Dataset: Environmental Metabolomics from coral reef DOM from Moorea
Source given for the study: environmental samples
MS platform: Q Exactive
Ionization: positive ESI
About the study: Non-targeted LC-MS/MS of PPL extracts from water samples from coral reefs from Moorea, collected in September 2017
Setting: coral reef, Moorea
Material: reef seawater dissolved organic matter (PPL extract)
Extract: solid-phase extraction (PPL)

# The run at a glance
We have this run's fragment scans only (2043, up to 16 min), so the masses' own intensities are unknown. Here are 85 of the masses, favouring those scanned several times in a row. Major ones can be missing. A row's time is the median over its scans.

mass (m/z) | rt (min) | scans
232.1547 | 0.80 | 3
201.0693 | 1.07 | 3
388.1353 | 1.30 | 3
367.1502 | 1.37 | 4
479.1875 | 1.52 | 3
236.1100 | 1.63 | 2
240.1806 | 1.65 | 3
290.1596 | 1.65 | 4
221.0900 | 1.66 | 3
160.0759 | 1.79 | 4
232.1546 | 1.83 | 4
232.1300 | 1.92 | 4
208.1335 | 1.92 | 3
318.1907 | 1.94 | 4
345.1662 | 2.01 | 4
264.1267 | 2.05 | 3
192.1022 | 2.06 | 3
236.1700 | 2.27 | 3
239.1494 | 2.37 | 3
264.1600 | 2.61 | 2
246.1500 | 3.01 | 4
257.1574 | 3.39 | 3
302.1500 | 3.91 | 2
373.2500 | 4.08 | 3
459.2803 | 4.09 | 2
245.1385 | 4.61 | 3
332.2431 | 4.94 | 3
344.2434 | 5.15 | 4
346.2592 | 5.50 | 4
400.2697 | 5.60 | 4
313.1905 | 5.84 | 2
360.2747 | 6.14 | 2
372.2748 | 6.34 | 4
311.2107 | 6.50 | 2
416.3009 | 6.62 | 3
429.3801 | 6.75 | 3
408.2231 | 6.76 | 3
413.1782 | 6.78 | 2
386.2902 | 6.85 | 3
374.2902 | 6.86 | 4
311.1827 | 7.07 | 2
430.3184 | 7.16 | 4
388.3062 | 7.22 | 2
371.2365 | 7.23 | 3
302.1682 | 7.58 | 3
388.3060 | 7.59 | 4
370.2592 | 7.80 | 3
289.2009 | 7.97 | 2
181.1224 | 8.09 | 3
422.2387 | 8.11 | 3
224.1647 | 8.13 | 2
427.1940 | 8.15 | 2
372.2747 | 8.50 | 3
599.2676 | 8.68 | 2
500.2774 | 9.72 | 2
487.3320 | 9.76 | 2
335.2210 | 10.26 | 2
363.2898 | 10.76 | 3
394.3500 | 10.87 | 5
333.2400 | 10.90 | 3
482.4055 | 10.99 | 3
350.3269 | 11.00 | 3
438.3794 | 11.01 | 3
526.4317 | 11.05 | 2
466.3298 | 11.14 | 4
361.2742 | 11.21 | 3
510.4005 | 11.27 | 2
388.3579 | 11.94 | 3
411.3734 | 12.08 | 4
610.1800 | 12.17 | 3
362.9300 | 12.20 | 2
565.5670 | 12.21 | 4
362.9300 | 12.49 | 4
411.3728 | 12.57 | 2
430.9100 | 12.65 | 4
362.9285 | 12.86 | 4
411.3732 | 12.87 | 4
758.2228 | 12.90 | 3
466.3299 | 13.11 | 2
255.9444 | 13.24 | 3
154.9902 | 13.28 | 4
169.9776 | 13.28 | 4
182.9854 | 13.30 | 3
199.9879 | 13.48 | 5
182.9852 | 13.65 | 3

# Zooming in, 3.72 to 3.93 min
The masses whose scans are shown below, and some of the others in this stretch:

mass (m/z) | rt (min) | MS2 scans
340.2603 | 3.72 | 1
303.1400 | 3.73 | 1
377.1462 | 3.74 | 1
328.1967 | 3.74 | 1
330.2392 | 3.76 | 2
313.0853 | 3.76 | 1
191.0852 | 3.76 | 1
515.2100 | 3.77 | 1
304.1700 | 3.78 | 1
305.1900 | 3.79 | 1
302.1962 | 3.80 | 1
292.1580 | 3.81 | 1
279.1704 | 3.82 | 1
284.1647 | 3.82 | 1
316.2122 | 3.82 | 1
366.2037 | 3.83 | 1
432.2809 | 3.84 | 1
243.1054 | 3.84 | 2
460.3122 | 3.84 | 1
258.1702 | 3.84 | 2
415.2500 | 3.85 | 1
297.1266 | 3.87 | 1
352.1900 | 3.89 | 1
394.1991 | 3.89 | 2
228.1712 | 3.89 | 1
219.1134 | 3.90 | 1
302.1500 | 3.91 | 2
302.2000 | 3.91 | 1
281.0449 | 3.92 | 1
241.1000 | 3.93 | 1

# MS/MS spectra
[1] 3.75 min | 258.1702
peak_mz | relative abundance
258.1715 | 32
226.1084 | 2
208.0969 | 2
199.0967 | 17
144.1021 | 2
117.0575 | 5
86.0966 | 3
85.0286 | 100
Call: Lipid: CAR 6:1 (C13H23NO4, [M+H]+). Double-bond position and branching are not determined.
Peaks: 85.0286 C4H5O2+ (loss of C9H19NO2); 199.0967 C10H15O4+ (loss of C3H9N); 258.1715 C13H24NO4+ precursor

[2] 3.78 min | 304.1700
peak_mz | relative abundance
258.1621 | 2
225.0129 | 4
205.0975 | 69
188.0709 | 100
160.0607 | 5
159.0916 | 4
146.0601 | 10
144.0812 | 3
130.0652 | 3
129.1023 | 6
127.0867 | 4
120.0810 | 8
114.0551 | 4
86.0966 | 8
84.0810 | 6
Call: By mass alone: 129.1023 C6H13N2O+, 120.0810 C8H10N+, 86.0966 C5H12N+, 84.0810 C5H10N+.

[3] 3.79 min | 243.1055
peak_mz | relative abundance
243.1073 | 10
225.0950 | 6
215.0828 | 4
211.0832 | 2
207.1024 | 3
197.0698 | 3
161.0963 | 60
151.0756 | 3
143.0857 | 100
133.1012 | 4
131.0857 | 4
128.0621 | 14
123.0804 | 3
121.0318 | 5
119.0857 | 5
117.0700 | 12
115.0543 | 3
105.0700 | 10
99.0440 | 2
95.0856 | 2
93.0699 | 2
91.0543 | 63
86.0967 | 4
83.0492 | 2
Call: Ion C12H19O3S+, likely [M+H]+ of C12H18O3S; structure open. (p = 0.86). Class: Benzene and substituted derivatives.
Peaks: 91.0543 C7H7+ (loss of C5H12O3S); 105.0700 C8H9+ (loss of C4H10O3S); 117.0700 C9H9+; 119.0857 C9H11+ (loss of C3H8O3S); 121.0318 C4H9O2S+ (loss of C8H10O); 128.0621 C10H8+•; 131.0857 C10H11+; 143.0857 C11H11+; 161.0963 C11H13O+; 225.0950 C12H17O2S+ (loss of H2O); 243.1073 C12H19O3S+ precursor

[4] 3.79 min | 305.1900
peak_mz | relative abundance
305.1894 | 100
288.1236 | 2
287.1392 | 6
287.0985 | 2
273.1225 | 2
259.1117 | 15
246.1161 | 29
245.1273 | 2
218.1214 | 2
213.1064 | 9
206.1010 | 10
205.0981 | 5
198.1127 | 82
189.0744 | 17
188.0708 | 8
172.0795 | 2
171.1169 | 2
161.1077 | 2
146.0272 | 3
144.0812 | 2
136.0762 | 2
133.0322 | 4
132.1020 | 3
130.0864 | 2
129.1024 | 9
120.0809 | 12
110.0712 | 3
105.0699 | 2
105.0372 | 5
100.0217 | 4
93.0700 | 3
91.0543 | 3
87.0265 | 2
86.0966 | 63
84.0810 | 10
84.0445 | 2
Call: Neutral losses: C3H9N to 246.1161. By mass alone: 129.1024 C6H13N2O+, 86.0966 C5H12N+, 84.0810 C5H10N+. Possible markers: 86.0966 (leucine or isoleucine immonium).

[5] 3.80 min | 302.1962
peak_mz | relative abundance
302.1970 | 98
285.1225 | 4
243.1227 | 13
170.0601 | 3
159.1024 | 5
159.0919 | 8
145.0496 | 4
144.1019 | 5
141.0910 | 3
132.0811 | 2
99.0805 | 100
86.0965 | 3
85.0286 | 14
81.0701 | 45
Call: Composition C15H28NO5+; not identified further. (p = 1.00).
Peaks: 81.0701 C6H9+; 85.0286 C4H5O2+; 99.0805 C6H11O+; 144.1019 C7H14NO2+ (loss of C8H14O3); 159.1024 C8H15O3+ (loss of C7H13NO2); 243.1227 C12H19O5+ (loss of C3H9N); 302.1970 C15H28NO5+ precursor

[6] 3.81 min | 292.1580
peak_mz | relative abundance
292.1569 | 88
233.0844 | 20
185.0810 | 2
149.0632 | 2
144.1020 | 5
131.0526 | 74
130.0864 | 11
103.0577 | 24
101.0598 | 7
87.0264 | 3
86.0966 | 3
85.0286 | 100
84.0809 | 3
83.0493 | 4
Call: Ion C13H26NO4S+, likely [M]+ of C13H26NO4S; structure open. (p = 0.96). Class: Fatty Acyls.
Peaks: 83.0493 C5H7O+; 85.0286 C4H5O2+; 101.0598 C5H9O2+ (loss of C8H17NO2S); 103.0577 C5H11S+ (loss of C8H15NO4); 130.0864 C6H12NO2+ (loss of C7H14O2S); 131.0526 C6H11OS+ (loss of C7H15NO3); 144.1020 C7H14NO2+ (loss of C6H12O2S); 233.0844 C10H17O4S+ (loss of C3H9N); 292.1569 C13H26NO4S+ precursor
Chance of each structure for C13H26NO4S [M]+: CSCCCCC(=O)OC(CC(=O)O)C[N+](C)(C)C (in silico) (22%); not listed (78%)

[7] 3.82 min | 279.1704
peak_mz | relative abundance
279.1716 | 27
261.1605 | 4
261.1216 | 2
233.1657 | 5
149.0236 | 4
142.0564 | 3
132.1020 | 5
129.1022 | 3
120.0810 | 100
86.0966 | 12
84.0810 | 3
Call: [M+H]+ of C15H22N2O3. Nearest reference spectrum H-Phe-Leu-OH, CC(C)CC(NC(=O)C(N)Cc1ccccc1)C(=O)O; the fit is partial, so an isomer is as likely. The isomer Phenylalanylisoleucine (CCC(C)C(NC(=O)C(N)Cc1ccccc1)C(=O)O) fits about as well. Compound class: Organic acids and derivatives > Carboxylic acids and derivatives.
Peaks: 84.0810 C5H10N+ (loss of C10H13NO3); 86.0966 C5H12N+ (loss of C10H11NO3); 120.0810 C8H10N+ (loss of C7H13NO3); 129.1022 C6H13N2O+ (loss of C9H10O2); 132.1020 C6H14NO2+ (loss of C9H9NO); 233.1657 C14H21N2O+ (loss of CH2O2); 279.1716 C15H23N2O3+ precursor

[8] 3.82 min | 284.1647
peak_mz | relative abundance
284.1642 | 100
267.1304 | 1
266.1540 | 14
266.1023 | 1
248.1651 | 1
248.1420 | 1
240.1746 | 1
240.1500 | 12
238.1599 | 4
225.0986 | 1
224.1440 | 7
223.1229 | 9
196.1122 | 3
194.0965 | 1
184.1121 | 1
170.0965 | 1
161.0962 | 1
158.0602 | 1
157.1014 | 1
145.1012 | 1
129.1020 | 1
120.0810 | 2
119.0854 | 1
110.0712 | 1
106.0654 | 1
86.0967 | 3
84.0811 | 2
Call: Composition C18H22NO2+; not identified further. (p = 0.99).
Peaks: 84.0811 C5H10N+; 86.0967 C5H12N+ (loss of C13H10O2); 106.0654 C7H8N+ (loss of C11H14O2); 119.0854 C9H11+ (loss of C9H11NO2); 120.0810 C8H10N+ (loss of C10H12O2); 145.1012 C11H13+ (loss of C7H9NO2); 157.1014 C12H13+ (loss of C6H9NO2); 158.0602 C10H8NO+ (loss of C8H14O); 161.0962 C11H13O+ (loss of C7H9NO); 170.0965 C12H12N+ (loss of C6H10O2); 184.1121 C13H14N+ (loss of C5H8O2); 194.0965 C14H12N+ (loss of C4H10O2); 196.1122 C14H14N+ (loss of C4H8O2); 224.1440 C16H18N+ (loss of C2H4O2); 238.1599 C17H20N+ (loss of CH2O2); 240.1500 C17H20O+•; 240.1746 C17H22N+ (loss of CO2); 266.1540 C18H20NO+ (loss of H2O); 284.1642 C18H22NO2+ precursor

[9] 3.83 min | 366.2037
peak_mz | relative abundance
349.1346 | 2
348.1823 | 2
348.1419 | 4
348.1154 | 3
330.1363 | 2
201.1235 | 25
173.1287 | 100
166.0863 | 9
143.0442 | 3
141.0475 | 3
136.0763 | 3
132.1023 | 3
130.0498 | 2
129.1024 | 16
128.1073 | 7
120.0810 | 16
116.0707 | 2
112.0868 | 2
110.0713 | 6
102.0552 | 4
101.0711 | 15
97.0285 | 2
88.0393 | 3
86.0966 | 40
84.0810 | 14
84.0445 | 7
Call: Tentatively Ser-Leu-Phe, CC(C)CC(NC(=O)C(N)CO)C(=O)NC(Cc1ccccc1)C(=O)O or a related isomer (C18H27N3O5, [M+H]+). (p = 0.52). Class: Polypeptides.
Peaks: 84.0445 C4H6NO+; 84.0810 C5H10N+; 86.0966 C5H12N+; 101.0711 C4H9N2O+; 110.0713 C5H8N3+; 120.0810 C8H10N+; 128.1073 C7H14NO+; 129.1024 C6H13N2O+; 166.0863 C9H12NO2+; 173.1287 C8H17N2O2+ (loss of C10H11NO3); 201.1235 C9H17N2O3+ (loss of C9H11NO2)
Chance of each structure for C18H27N3O5 [M+H]+: Ser-Leu-Phe, CC(C)CC(NC(=O)C(N)CO)C(=O)NC(Cc1ccccc1)C(=O)O (13%); Ser-Ile-Phe, CCC(C)C(NC(=O)C(N)CO)C(=O)NC(Cc1ccccc1)C(=O)O (7%); not listed (80%)

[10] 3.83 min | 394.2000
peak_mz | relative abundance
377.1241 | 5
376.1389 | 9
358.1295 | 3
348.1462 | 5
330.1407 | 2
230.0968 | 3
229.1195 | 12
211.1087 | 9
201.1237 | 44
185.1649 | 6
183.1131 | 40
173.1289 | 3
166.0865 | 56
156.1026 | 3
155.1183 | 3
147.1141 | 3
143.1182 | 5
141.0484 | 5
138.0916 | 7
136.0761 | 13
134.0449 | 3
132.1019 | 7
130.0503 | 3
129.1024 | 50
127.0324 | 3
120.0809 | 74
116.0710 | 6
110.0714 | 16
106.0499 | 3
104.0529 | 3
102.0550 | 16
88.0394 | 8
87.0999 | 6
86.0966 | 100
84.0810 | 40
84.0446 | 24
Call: Tentatively Glu-Val-Phe, CC(C)C(NC(=O)C(N)CCC(=O)O)C(=O)NC(Cc1ccccc1)C(=O)O or a related isomer (C19H27N3O6, [M+H]+). (p = 0.56). Class: Polypeptides.
Peaks: 84.0446 C4H6NO+; 84.0810 C5H10N+; 86.0966 C5H12N+; 88.0394 C3H6NO2+; 102.0550 C4H8NO2+; 110.0714 C5H8N3+; 116.0710 C5H10NO2+; 120.0809 C8H10N+; 129.1024 C6H13N2O+; 132.1019 C6H14NO2+; 136.0761 C8H10NO+; 138.0916 C8H12NO+; 143.1182 C7H15N2O+; 166.0865 C9H12NO2+; 183.1131 C9H15N2O2+; 185.1649 C10H21N2O+; 201.1237 C9H17N2O3+ (loss of C10H11NO3); 211.1087 C10H15N2O3+ (loss of C9H13NO3); 229.1195 C10H17N2O4+ (loss of C9H11NO2)

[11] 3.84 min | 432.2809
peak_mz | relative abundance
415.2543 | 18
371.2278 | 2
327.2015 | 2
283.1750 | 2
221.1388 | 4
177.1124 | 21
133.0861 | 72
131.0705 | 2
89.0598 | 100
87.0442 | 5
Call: Likely Nonaethylene glycol, OCCOCCOCCOCCOCCOCCOCCOCCOCCO (C18H38O10, [M+NH4]+). (p = 0.88). Class: Organooxygen compounds.
Peaks: 87.0442 C4H7O2+; 89.0598 C4H9O2+; 133.0861 C6H13O3+; 177.1124 C8H17O4+; 415.2543 C18H39O10+ (loss of NH3)
Chance of each structure for C18H38O10 [M+NH4]+: Nonaethylene glycol, OCCOCCOCCOCCOCCOCCOCCOCCOCCO (88%); not listed (12%)

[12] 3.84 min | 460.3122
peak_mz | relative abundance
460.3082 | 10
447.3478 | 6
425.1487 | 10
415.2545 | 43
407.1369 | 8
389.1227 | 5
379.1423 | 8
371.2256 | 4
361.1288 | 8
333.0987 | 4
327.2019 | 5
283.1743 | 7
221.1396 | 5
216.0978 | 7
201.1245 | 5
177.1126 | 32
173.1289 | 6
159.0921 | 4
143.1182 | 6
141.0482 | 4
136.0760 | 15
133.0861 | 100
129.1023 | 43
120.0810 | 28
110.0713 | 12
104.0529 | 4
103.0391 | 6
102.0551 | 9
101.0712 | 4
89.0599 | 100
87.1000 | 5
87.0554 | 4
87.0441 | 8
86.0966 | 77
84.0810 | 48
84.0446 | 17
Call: Best ion formula, uncertain: C20H46NO10+. (p = 0.65).
Peaks: 87.0441 C4H7O2+; 89.0599 C4H9O2+; 103.0391 C4H7O3+; 133.0861 C6H13O3+; 177.1126 C8H17O4+; 221.1396 C10H21O5+; 283.1743 C12H27O7+ (loss of C8H19NO3); 327.2019 C14H31O8+ (loss of C6H15NO2); 415.2545 C18H39O10+ (loss of C2H7N); 460.3082 C20H46NO10+ precursor

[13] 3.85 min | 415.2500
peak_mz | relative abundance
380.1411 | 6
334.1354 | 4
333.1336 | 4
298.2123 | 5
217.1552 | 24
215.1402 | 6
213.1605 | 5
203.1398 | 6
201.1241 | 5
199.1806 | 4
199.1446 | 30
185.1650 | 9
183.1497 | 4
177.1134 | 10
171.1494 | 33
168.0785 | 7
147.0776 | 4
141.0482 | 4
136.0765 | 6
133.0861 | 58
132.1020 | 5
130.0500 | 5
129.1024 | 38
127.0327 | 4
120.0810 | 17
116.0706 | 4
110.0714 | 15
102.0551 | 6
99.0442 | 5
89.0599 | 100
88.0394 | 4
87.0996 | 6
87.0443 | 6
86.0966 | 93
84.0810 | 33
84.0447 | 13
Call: By mass alone: 171.1494 C9H19N2O+, 136.0765 C8H10NO+, 133.0861 C6H13O3+, 129.1024 C6H13N2O+, 120.0810 C8H10N+, 110.0714 C5H8N3+, 102.0551 C4H8NO2+, 99.0442 C5H7O2+, 89.0599 C4H9O2+, 87.0443 C4H7O2+, 86.0966 C5H12N+, 84.0810 C5H10N+, 84.0447 C4H6NO+. Possible markers: 133.0861 (polyethylene glycol unit), 120.0810 (phenylalanine immonium), 110.0714 (histidine immonium).

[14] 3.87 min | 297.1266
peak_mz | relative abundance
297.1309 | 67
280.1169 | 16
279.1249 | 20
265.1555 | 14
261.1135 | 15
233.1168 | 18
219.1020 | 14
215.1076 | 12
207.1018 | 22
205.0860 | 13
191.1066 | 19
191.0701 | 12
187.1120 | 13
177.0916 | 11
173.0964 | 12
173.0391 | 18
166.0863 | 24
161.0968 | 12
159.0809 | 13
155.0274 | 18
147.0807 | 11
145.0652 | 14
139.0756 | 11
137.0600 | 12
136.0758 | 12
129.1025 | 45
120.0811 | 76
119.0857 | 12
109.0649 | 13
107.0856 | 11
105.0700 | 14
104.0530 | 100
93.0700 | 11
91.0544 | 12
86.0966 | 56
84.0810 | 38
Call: Ranked ion formulas (unconfirmed): C14H21N2O3S+, score 0.43. By mass alone: 136.0758 C8H10NO+, 129.1025 C6H13N2O+, 120.0811 C8H10N+, 119.0857 C9H11+, 109.0649 C7H9O+, 107.0856 C8H11+, 105.0700 C8H9+, 93.0700 C7H9+, 91.0544 C7H7+, 86.0966 C5H12N+, 84.0810 C5H10N+. Possible markers: 120.0811 (phenylalanine immonium), 86.0966 (leucine or isoleucine immonium), 84.0810 (lysine or pipecolate immonium).

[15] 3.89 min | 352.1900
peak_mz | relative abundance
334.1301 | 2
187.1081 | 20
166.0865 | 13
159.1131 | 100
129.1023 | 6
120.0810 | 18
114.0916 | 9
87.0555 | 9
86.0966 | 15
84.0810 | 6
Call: Ranked ion formulas (unconfirmed): C14H30N3O5S+, score 0.62. The first would be C14H29N3O5S as [M+H]+. If C14H30N3O5S+: assigned product ions: 187.1081 C8H15N2O3+, 166.0865 C9H12NO2+, 159.1131 C7H15N2O2+, 129.1023 C6H13N2O+, 120.0810 C8H10N+, 114.0916 C6H12NO+, 87.0555 C3H7N2O+, 86.0966 C5H12N+, 84.0810 C5H10N+.

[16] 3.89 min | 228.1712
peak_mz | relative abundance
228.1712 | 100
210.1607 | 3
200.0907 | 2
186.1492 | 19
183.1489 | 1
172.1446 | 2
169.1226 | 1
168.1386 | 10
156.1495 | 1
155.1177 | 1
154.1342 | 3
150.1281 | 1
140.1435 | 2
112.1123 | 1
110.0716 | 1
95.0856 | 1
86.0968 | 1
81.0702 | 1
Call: Ion C11H22N3O2+, likely [M+H]+ of C11H21N3O2; structure open. (p = 0.85).
Peaks: 110.0716 C5H8N3+ (loss of C6H14O2); 112.1123 C7H14N+ (loss of C4H8N2O2); 140.1435 C9H18N+ (loss of C2H4N2O2); 150.1281 C10H16N+ (loss of CH6N2O2); 154.1342 C8H16N3+ (loss of C3H6O2); 168.1386 C10H18NO+ (loss of CH4N2O); 169.1226 C10H17O2+ (loss of CH5N3); 172.1446 C8H18N3O+ (loss of C3H4O); 183.1489 C10H19N2O+ (loss of CH3NO); 186.1492 C10H20NO2+ (loss of CH2N2); 210.1607 C11H20N3O+ (loss of H2O); 228.1712 C11H22N3O2+ precursor

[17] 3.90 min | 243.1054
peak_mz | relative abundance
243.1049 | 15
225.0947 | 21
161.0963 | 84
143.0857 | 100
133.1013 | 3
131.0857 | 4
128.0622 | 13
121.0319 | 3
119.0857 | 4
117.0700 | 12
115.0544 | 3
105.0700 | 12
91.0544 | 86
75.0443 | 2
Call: Ion C12H19O3S+, likely [M+H]+ of C12H18O3S; structure open. (p = 0.87). Class: Benzene and substituted derivatives.
Peaks: 91.0544 C7H7+ (loss of C5H12O3S); 105.0700 C8H9+ (loss of C4H10O3S); 117.0700 C9H9+; 119.0857 C9H11+ (loss of C3H8O3S); 128.0622 C10H8+•; 131.0857 C10H11+; 143.0857 C11H11+; 161.0963 C11H13O+; 225.0947 C12H17O2S+ (loss of H2O); 243.1049 C12H19O3S+ precursor

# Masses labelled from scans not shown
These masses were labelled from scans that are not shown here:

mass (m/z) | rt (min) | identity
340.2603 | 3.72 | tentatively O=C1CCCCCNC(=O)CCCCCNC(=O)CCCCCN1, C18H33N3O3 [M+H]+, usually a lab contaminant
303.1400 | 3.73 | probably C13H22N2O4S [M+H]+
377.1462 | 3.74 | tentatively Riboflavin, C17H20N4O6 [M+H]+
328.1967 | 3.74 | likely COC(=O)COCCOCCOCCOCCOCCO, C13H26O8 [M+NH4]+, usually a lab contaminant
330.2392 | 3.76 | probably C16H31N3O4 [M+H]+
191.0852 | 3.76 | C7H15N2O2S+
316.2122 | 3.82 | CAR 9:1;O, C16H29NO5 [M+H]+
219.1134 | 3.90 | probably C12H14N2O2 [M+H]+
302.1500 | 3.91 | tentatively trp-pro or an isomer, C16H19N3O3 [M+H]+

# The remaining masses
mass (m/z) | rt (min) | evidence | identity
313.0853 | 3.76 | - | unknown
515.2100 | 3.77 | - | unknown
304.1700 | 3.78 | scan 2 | unknown
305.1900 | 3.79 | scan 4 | unknown
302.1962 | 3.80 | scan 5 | C15H28NO5+
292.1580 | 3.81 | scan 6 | probably C13H26NO4S [M]+
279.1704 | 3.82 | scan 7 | tentatively H-Phe-Leu-OH or an isomer, C15H22N2O3 [M+H]+
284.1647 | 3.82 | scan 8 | C18H22NO2+
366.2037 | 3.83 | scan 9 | tentatively Ser-Leu-Phe or an isomer, C18H27N3O5 [M+H]+
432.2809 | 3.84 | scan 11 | likely Nonaethylene glycol, C18H38O10 [M+NH4]+, usually a lab contaminant
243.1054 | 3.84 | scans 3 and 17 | probably C12H18O3S [M+H]+
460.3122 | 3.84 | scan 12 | tentatively C20H46NO10+
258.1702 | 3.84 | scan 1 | CAR 6:1, C13H23NO4 [M+H]+
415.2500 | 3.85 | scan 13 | unknown
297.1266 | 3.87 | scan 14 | unknown
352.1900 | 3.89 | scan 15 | unknown
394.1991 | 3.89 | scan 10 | tentatively Glu-Val-Phe or an isomer, C19H27N3O6 [M+H]+
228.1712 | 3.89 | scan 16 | probably C11H21N3O2 [M+H]+
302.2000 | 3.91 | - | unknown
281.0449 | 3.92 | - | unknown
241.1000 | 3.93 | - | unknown